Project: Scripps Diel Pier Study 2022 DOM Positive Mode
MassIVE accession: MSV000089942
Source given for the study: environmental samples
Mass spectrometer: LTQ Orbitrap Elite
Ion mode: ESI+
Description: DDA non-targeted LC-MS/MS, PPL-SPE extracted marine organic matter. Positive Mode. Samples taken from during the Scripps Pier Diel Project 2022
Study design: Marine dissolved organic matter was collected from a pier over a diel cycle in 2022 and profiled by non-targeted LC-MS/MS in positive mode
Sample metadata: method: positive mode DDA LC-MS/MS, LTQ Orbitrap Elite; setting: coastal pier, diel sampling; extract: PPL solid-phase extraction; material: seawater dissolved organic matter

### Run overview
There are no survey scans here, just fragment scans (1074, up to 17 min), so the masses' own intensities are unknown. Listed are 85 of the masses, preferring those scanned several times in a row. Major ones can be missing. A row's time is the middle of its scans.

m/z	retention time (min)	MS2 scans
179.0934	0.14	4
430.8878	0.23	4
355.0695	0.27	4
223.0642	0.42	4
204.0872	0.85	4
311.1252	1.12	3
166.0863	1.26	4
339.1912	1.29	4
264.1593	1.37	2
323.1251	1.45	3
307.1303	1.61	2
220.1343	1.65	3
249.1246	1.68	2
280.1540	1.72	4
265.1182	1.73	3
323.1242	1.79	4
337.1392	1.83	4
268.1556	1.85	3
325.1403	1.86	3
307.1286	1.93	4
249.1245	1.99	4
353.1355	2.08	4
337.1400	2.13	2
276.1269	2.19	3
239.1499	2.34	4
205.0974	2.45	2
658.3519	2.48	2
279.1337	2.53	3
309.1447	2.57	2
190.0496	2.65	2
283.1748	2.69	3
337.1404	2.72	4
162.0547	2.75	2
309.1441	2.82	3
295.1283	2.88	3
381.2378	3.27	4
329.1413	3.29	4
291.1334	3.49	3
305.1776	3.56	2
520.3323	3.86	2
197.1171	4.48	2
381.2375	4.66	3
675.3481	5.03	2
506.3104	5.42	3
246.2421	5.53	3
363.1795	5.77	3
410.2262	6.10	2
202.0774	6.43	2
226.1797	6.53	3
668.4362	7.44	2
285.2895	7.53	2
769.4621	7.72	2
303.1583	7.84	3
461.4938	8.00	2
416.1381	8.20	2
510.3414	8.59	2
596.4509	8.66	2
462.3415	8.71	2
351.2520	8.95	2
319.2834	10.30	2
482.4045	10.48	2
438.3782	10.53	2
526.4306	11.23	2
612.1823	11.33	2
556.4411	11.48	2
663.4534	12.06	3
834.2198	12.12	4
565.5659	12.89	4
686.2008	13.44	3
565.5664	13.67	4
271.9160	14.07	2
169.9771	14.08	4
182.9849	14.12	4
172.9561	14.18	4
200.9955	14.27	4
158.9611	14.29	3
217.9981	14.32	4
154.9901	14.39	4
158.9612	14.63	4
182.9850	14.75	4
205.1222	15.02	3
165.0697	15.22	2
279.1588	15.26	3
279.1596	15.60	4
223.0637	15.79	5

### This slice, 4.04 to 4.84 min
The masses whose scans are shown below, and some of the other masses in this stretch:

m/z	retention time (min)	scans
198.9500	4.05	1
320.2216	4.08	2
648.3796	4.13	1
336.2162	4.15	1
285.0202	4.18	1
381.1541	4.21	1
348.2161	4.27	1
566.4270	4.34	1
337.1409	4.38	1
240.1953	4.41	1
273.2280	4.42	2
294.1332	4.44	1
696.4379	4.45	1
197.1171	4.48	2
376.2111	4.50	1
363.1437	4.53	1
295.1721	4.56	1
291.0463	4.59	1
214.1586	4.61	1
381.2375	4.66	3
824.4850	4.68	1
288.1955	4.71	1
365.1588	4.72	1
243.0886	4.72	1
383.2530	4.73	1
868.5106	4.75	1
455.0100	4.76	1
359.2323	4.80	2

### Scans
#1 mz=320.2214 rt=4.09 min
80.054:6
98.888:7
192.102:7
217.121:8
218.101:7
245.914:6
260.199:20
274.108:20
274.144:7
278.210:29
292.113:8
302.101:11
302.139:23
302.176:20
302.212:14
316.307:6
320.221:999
Ion C19H30NO3+, likely [M+H]+ of C19H29NO3; structure open.

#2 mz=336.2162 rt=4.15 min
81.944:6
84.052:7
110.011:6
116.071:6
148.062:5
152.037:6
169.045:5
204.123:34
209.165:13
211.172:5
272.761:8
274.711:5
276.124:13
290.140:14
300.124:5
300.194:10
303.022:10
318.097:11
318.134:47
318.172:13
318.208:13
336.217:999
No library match. Formula: undetermined. Precursor loses 2 H2O to 300.194. Small ions: 116.071 C5H10NO2+.

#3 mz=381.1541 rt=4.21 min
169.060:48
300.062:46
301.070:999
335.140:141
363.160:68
Tentative composition C19H25O8+. Another ion of the same compound would help confirm this. (p = 0.60)

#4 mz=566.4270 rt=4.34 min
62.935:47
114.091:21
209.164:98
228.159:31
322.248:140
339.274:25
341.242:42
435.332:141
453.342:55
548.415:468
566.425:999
[M+H]+ of C30H55N5O5; best candidate, uncertain: O=C1CCCCCNC(=O)CCCCCNC(=O)CCCCCNC(=O)CCCCCNC(=O)CCCCCN1. (p = 0.56).
Ranked candidates for C30H55N5O5 [M+H]+:
  O=C1CCCCCNC(=O)CCCCCNC(=O)CCCCCNC(=O)CCCCCNC(=O)CCCCCN1 0.56
  not listed 0.44

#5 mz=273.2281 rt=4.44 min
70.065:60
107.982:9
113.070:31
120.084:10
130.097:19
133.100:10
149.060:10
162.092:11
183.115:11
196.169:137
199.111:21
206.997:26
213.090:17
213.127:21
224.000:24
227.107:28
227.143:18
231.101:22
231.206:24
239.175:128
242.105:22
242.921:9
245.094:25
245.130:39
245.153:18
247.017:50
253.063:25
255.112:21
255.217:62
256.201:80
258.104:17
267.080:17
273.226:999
The ion is C13H29N4O2+.

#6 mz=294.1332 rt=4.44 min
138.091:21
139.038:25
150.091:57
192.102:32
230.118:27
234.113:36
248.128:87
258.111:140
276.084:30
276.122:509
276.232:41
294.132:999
Ion C15H20NO5+, likely [M+H]+ of C15H19NO5; structure open. (p = 0.86)

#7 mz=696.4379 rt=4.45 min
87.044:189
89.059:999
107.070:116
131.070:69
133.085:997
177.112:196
[M+NH4]+ of C30H62O16, probably HO-PEG15-OH, OCCOCCOCCOCCOCCOCCOCCOCCOCCOCCOCCOCCOCCOCCOCCO. (p = 0.89). Likely class: Organooxygen compounds.
Ranked candidates for C30H62O16 [M+NH4]+:
  HO-PEG15-OH, OCCOCCOCCOCCOCCOCCOCCOCCOCCOCCOCCOCCOCCOCCOCCO 0.89
  not listed 0.11

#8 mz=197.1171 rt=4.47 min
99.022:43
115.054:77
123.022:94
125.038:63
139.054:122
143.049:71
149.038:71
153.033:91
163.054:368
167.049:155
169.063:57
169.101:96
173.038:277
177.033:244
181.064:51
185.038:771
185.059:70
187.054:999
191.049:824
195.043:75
Tentative composition C11H17O3+. The call may need more than this one scan.

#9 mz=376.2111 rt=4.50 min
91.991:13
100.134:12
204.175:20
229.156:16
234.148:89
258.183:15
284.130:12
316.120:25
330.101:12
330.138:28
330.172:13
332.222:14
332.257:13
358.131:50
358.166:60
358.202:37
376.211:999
Tentative composition C21H30NO5+. This scan alone may not settle the call.

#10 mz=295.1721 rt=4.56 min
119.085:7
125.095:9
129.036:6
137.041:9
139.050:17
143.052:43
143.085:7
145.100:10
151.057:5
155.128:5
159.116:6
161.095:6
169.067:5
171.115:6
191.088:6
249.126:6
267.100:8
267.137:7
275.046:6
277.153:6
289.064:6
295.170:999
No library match. Formula: undetermined. Small ions: 159.116 C12H15+, 155.128 C7H15N4+, 145.100 C11H13+, 119.085 C9H11+.

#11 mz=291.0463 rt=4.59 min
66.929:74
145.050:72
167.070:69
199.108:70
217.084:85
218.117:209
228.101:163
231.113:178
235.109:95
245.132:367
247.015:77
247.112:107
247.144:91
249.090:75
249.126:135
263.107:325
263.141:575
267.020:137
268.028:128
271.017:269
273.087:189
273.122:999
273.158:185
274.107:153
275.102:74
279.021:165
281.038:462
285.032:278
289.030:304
Likely metal adduct ion. (p = 0.51)

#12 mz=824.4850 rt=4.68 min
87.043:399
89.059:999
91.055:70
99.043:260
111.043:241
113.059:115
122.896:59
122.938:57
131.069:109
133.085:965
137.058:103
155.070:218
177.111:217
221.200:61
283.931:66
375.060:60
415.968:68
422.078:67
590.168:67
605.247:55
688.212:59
Tentative composition C36H74NO19+. (p = 0.59).
Ranked candidates for C36H70O19 [M+NH4]+:
  OCCOCCOCCOCCOCCOCCOCCOCCOC1COC2C(OCCOCCOCCOCCOCCOCCOCCO)COC12 (in silico) 0.09
  OCCOCCOCCOCCOCCOCCOCCOCCOCCOC1COC2C(OCCOCCOCCOCCOCCOCCO)COC12 (in silico) 0.03
  not listed 0.88

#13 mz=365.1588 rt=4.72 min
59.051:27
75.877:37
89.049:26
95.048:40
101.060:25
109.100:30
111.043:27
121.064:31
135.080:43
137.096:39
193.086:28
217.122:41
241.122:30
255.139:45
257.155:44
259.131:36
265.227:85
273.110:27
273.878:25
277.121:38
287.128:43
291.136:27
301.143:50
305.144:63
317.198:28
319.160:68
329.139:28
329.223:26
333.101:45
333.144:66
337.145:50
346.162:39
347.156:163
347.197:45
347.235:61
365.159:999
Tentative composition C19H25O7+. This scan alone may not settle the call.

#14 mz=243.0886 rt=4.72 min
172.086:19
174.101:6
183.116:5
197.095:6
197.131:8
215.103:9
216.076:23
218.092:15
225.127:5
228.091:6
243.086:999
[M+H]+ of C12H10N4O2; a weak lead is lumichrome, Cc1cc2nc3[nH]c(=O)[nH]c(=O)c3nc2cc1C or something close to it.

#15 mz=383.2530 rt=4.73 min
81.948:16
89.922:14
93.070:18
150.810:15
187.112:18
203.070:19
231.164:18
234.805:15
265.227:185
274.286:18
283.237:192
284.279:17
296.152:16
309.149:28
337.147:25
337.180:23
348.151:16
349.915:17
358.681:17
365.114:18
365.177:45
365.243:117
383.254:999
Tentative composition C20H35N2O5+. (p = 0.60).
Ranked candidates for C20H34N2O5 [M+H]+:
  COCCNC(=O)CC1CC(C(C)C)C(CNC(=O)CCC(=O)O)C=C1C 0.13
  not listed 0.87

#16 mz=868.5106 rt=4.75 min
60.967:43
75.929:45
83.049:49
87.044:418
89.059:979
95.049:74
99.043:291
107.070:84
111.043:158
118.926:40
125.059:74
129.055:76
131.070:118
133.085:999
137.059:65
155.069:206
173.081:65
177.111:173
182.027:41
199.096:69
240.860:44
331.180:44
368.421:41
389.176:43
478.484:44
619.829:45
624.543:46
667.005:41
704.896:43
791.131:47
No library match. Formula: undetermined. Small ions: 155.069 C8H11O3+, 131.070 C6H11O3+, 111.043 C6H7O2+, 89.059 C4H9O2+, 87.044 C4H7O2+.

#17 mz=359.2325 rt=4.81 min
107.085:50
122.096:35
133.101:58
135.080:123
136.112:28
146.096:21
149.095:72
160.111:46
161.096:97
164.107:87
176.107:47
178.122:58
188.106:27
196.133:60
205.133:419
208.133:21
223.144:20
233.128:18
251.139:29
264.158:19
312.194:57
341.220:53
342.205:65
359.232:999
The ion is C21H31N2O3+. (p = 0.93)

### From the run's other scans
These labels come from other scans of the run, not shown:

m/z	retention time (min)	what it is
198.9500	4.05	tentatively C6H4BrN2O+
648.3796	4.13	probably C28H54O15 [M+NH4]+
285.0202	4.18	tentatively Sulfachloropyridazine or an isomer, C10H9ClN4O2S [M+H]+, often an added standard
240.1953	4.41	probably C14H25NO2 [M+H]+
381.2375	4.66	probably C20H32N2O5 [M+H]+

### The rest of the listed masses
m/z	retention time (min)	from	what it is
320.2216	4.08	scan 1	probably C19H29NO3 [M+H]+
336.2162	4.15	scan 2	not assigned
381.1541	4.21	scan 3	tentatively C19H25O8+
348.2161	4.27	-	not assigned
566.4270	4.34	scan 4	tentatively O=C1CCCCCNC(=O)CCCCCNC(=O)CCCCCNC(=O)CCCCCNC(=O)CCCCCN1, C30H55N5O5 [M+H]+, usually a lab contaminant
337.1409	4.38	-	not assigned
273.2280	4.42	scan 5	probably C13H29N4O2+
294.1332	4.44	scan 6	probably C15H19NO5 [M+H]+
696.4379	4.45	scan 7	likely HO-PEG15-OH, C30H62O16 [M+NH4]+, usually a lab contaminant
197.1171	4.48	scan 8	tentatively C11H17O3+
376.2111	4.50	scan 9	tentatively C21H30NO5+
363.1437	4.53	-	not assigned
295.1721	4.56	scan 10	not assigned
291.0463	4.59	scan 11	probably a metal adduct ion
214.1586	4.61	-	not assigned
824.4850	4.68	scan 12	tentatively C36H74NO19+
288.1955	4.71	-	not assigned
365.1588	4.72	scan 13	tentatively C19H25O7+
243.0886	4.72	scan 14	tentatively lumichrome or an isomer, C12H10N4O2 [M+H]+
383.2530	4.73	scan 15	tentatively C20H35N2O5+
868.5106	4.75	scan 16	not assigned
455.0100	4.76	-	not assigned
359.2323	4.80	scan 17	C21H31N2O3+